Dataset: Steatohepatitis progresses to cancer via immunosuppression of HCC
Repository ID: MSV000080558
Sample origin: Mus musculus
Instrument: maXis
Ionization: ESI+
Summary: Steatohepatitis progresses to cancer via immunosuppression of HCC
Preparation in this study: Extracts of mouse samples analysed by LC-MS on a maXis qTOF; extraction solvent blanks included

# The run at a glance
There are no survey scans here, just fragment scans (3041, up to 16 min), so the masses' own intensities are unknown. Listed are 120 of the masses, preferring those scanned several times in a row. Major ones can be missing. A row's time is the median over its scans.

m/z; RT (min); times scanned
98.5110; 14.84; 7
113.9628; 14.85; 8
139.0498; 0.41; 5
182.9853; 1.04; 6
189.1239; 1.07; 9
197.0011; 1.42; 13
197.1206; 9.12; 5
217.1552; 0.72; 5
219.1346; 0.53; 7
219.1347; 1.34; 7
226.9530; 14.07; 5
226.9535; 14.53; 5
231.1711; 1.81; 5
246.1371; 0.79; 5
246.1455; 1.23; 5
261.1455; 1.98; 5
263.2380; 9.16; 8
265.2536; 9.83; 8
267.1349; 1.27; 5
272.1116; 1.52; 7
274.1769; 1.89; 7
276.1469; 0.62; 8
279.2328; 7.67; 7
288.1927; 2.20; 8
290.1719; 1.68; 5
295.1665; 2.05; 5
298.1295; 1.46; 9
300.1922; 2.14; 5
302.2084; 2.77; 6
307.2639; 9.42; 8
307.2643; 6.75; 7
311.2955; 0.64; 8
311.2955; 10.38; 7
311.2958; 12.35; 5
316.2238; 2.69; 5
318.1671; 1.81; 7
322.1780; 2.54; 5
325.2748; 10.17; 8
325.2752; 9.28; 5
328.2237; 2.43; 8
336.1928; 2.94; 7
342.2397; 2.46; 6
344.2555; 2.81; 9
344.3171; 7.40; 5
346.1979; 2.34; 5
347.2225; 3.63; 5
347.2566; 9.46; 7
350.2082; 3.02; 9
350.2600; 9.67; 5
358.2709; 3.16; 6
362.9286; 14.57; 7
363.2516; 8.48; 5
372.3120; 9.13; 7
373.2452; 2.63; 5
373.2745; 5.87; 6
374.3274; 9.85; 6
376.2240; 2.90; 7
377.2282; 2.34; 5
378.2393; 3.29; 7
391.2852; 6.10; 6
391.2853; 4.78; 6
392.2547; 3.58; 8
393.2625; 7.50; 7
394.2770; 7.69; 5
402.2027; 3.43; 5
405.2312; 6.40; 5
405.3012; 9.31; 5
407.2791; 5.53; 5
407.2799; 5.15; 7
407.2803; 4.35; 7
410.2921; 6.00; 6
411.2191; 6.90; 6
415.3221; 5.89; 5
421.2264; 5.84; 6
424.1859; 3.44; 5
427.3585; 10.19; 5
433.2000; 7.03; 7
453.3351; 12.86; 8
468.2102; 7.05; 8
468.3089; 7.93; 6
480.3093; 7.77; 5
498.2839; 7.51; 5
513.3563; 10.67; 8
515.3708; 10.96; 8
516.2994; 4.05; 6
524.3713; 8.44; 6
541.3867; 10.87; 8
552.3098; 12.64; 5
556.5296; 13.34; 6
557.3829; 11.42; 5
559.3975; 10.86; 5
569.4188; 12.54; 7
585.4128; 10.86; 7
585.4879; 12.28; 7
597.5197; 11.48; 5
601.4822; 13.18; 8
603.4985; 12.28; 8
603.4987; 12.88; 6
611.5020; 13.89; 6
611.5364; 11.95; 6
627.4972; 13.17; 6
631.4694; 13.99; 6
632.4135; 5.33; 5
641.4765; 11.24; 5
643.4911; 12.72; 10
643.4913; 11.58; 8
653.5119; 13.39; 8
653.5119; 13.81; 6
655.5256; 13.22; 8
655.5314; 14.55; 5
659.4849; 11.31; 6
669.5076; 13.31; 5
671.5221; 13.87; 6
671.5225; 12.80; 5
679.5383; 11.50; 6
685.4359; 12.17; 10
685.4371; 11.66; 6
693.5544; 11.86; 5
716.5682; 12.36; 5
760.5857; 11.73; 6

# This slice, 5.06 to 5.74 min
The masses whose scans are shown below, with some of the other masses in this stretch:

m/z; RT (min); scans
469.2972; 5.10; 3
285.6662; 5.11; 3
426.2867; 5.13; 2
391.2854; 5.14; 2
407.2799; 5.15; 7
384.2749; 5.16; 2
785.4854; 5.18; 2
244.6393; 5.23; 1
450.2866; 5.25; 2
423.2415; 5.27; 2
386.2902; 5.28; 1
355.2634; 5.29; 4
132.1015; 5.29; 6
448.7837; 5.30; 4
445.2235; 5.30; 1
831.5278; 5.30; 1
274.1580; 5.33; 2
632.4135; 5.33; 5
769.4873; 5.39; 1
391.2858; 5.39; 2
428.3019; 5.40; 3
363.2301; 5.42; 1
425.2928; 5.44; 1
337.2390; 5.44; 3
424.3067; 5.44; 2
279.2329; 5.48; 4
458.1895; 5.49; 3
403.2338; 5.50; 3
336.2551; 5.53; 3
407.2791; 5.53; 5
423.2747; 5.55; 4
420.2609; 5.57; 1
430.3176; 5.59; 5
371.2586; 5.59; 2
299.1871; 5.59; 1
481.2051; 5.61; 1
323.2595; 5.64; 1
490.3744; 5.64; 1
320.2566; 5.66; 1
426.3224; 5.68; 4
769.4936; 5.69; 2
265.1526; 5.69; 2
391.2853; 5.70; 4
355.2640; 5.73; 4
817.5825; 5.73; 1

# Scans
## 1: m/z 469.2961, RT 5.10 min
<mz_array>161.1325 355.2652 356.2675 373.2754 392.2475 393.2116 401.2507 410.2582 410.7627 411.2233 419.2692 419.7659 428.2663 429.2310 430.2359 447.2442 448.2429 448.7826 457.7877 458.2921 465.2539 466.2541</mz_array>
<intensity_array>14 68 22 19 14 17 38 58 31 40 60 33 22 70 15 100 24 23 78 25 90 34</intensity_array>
Low-mass fragments fit 161.1325 C12H17+. No confident formula. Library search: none.

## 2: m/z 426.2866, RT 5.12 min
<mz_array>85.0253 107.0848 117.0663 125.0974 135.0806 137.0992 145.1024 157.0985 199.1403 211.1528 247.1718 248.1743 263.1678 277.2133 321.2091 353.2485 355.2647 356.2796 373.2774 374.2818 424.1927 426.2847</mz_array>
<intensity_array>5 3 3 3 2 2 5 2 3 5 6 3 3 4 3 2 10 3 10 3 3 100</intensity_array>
Low-mass fragments fit 135.0806 C9H11O+, 107.0848 C8H11+. No confident formula. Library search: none.

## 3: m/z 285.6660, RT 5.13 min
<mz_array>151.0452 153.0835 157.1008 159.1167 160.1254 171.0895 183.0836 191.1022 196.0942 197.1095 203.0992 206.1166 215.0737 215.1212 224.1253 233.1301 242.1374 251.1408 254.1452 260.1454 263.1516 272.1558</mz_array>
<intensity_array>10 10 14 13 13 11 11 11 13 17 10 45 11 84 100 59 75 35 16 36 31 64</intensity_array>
No confident formula. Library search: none.

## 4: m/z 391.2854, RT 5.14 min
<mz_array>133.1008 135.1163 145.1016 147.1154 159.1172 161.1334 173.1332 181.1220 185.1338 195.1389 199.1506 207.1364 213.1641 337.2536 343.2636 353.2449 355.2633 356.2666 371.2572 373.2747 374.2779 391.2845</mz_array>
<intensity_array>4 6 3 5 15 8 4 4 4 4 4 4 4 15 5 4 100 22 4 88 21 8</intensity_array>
Ion formula C24H39O4+; adduct and structure open. A better scan would help confirm this.

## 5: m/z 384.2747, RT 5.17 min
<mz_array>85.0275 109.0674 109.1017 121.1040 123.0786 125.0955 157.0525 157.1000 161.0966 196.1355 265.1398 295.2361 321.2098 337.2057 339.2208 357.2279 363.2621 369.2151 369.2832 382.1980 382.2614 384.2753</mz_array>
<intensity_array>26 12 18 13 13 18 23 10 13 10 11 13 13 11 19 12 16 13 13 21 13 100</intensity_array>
Ion formula probably C21H38NO5+.

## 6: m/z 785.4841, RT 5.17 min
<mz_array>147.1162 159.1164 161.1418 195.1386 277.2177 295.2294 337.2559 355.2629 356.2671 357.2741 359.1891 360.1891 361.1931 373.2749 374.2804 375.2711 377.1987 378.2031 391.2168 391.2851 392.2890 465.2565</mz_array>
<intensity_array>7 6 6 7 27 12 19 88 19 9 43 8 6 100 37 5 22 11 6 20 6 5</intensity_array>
Low-mass fragments fit 159.1164 C12H15+, 147.1162 C11H15+. No confident formula. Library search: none.

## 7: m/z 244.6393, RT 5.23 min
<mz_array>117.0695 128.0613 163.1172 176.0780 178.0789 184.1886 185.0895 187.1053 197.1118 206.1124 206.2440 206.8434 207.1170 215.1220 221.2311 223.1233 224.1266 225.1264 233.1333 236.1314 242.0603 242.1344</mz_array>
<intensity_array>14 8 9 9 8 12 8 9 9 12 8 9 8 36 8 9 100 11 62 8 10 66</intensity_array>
No confident formula. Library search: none.

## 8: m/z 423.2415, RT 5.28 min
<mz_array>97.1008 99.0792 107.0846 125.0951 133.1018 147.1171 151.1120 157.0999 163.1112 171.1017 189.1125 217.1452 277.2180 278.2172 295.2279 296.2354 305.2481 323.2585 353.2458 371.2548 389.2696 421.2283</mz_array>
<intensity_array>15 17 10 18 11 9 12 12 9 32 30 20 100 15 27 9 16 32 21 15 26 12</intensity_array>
Ion formula probably C20H39O7S+.
Annotated peaks: m/z 97.1008 C7H13+; m/z 99.0792 C6H11O+; m/z 107.0846 C8H11+; m/z 125.0951 C8H13O+; m/z 147.1171 C11H15+; m/z 151.1120 C10H15O+; m/z 157.0999 C12H13+; m/z 163.1112 C11H15O+; m/z 171.1017 C9H15O3+; m/z 189.1125 C9H17O4+; m/z 277.2180 C15H33O2S+

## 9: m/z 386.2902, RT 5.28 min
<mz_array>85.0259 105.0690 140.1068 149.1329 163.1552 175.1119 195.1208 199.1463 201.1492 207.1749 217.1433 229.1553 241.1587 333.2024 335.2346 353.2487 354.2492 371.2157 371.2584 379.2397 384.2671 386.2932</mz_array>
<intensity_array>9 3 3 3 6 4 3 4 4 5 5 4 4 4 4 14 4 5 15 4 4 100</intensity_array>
Low-mass fragments fit 163.1552 C6H19N4O+, 140.1068 C8H14NO+, 105.0690 C8H9+. No confident formula. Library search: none.

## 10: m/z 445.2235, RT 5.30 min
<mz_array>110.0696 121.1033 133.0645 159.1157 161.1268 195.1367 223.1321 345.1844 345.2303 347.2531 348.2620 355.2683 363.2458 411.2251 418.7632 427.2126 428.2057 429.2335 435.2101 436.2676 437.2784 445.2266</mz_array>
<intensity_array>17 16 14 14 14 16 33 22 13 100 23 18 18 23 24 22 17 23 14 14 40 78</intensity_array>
Low-mass fragments fit 159.1157 C12H15+. No confident formula. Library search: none.

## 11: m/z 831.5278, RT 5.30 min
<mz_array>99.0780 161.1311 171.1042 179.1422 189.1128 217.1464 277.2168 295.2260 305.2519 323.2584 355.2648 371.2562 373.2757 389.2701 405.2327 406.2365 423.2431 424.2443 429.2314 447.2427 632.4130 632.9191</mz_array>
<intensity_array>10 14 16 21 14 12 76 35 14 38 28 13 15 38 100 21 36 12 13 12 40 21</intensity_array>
No confident formula. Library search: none.

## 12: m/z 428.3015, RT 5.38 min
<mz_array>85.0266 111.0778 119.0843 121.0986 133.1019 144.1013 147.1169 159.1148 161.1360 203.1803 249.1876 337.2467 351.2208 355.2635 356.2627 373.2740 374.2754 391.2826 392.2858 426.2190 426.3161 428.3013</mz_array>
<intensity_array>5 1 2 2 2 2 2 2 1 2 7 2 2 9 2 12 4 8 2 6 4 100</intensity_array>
Ion formula probably C23H42NO6+. A better scan would help confirm this.

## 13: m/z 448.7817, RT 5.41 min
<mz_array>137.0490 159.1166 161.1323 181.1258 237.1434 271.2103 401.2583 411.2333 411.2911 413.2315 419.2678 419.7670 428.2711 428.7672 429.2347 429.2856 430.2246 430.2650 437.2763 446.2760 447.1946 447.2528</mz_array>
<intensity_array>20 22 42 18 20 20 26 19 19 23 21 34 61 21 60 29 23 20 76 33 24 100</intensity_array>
Low-mass fragments fit 161.1323 C12H17+, 159.1166 C12H15+. No confident formula. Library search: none.

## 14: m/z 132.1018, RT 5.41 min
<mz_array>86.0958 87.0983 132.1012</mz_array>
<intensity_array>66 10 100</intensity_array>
C6H14NO2+; most likely C6H13NO2 as [M+H]+. No structure assigned. Likely class: Carboxylic acids and derivatives.
Annotated peaks: m/z 86.0958 C5H12N+; m/z 132.1012 C6H14NO2+ precursor
Possible structures for C6H13NO2 [M+H]+ (probability): Leucine, CC(C)CC(N)C(=O)O 28%; Isoleucine, CCC(C)C(N)C(=O)O 8%; none of these 64%

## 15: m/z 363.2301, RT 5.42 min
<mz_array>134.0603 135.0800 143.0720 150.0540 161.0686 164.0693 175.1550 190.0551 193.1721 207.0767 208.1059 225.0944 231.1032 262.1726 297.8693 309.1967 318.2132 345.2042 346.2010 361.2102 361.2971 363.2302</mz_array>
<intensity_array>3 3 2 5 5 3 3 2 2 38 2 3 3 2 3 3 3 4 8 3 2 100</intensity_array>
Mass differences fit NH3 to 346.2010. Low-mass fragments fit 135.0800 C9H11O+. No confident formula. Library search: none.

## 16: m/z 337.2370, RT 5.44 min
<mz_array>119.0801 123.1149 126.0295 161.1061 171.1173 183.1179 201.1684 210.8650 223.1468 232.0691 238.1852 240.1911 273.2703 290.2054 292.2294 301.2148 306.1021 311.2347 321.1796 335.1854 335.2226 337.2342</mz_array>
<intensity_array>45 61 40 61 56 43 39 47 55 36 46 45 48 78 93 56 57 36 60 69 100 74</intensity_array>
Ion formula probably C20H33O4+. A better scan would help confirm this. Much of the strong signal is not assigned to this ion.

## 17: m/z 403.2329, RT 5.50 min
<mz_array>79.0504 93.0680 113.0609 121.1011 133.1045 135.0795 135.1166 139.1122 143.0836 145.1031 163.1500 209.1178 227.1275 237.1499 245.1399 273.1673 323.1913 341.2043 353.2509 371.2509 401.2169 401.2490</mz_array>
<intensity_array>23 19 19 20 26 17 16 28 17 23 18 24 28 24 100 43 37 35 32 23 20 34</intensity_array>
Ion formula probably C20H35O8+. Much of the strong signal is not assigned to this ion.

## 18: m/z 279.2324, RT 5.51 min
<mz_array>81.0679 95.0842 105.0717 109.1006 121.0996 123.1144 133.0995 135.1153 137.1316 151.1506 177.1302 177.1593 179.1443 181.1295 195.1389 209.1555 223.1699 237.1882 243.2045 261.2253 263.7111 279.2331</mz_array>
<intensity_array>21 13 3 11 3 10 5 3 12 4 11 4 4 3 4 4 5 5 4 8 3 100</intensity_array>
Low-mass fragments fit 137.1316 C10H17+, 109.1006 C8H13+. No confident formula. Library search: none.

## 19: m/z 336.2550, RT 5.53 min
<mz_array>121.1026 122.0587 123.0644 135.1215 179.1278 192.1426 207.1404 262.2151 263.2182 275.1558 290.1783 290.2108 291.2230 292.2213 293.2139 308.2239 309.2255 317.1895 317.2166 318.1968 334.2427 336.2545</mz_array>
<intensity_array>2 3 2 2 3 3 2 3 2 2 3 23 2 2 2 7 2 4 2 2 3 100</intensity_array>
Mass differences fit C2H6O to 290.2108. No confident formula. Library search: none.

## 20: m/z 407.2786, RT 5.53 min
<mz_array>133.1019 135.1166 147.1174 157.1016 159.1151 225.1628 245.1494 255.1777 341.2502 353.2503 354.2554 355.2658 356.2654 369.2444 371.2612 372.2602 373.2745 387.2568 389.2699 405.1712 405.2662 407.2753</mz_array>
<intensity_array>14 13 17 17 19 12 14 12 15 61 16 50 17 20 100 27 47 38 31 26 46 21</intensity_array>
Ion formula C24H39O5+; adduct and structure open. A better scan would help confirm this.

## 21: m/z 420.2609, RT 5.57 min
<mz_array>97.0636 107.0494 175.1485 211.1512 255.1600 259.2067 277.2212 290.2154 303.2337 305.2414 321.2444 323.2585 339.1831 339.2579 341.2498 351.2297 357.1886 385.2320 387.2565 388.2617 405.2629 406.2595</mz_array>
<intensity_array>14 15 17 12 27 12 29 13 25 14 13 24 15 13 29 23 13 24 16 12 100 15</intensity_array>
Low-mass fragments fit 107.0494 C7H7O+. No confident formula. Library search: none.

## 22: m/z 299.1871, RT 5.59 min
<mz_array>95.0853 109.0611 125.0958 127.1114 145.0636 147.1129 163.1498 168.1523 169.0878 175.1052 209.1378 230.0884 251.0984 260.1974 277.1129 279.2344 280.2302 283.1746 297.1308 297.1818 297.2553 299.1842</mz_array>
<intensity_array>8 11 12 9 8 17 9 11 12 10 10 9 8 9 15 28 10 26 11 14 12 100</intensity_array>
Low-mass fragments fit 127.1114 C8H15O+, 125.0958 C8H13O+, 95.0853 C7H11+. No confident formula. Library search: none.

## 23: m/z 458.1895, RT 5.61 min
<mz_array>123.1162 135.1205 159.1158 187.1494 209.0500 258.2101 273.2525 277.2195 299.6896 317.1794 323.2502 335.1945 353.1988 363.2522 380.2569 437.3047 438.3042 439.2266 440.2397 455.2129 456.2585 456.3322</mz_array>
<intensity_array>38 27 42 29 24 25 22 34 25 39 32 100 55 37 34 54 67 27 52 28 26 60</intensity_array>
Low-mass fragments fit 159.1158 C12H15+, 123.1162 C9H15+. No confident formula. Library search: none.

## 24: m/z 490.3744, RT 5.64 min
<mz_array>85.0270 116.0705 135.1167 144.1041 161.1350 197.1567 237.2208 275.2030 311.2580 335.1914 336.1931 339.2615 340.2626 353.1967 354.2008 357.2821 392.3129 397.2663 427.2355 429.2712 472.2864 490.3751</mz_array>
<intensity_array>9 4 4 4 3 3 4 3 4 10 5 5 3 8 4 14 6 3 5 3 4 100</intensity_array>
Low-mass fragments fit 135.1167 C10H15+, 116.0705 C5H10NO2+. No confident formula. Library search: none.

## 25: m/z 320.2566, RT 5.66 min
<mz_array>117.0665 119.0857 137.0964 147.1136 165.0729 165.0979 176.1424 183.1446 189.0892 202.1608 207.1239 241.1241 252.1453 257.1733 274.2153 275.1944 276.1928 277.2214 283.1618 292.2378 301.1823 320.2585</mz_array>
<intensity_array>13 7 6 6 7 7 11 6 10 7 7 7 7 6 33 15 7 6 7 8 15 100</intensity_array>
No confident formula. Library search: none.

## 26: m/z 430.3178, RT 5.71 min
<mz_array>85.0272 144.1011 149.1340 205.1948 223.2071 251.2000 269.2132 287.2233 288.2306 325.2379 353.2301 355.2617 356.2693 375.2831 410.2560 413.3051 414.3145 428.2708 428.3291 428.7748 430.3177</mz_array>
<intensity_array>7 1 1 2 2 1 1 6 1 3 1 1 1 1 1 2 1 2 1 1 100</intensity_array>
Fragments are those of a acylcarnitine. Mass fits CAR 16:1;O2, C23H43NO6, as [M+H]+.
Annotated peaks: m/z 85.0272 C4H5O2+; m/z 144.1011 C7H14NO2+; m/z 205.1948 C15H25+; m/z 251.2000 C16H27O2+; m/z 325.2379 C22H31NO+•; m/z 353.2301 C20H33O5+; m/z 430.3177 C23H44NO6+ precursor

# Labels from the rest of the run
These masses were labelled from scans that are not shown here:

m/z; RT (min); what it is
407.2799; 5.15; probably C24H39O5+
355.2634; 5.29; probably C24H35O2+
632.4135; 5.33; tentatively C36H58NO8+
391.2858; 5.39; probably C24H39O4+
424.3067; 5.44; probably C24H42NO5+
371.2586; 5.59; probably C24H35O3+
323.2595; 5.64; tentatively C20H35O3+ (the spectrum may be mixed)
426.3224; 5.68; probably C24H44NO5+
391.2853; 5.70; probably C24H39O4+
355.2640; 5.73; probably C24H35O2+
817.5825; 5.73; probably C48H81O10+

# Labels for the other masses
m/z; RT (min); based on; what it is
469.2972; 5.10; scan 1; unknown
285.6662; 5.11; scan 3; unknown
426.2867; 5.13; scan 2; unknown
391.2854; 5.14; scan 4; probably C24H39O4+
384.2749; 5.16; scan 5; tentatively C21H38NO5+
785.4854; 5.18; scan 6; unknown
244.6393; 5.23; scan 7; unknown
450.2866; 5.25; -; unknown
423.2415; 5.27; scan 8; tentatively C20H39O7S+
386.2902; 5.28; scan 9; unknown
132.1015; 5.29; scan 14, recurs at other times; probably C6H13NO2 [M+H]+ (perhaps background, or a peak's tail)
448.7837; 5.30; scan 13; unknown
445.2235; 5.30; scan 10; unknown
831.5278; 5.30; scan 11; unknown
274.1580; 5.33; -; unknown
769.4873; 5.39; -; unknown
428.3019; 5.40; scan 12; tentatively C23H42NO6+
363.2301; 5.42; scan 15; unknown
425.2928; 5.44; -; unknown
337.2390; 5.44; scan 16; tentatively C20H33O4+ (the spectrum may be mixed)
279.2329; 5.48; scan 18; unknown
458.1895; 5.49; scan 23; unknown
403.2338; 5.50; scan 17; tentatively C20H35O8+ (the spectrum may be mixed)
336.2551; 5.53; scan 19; unknown
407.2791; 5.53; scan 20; probably C24H39O5+
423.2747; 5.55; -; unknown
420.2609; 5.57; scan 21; unknown
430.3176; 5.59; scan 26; CAR 16:1;O2, C23H43NO6 [M+H]+
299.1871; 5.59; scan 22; unknown
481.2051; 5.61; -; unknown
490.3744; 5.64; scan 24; unknown
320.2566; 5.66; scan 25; unknown
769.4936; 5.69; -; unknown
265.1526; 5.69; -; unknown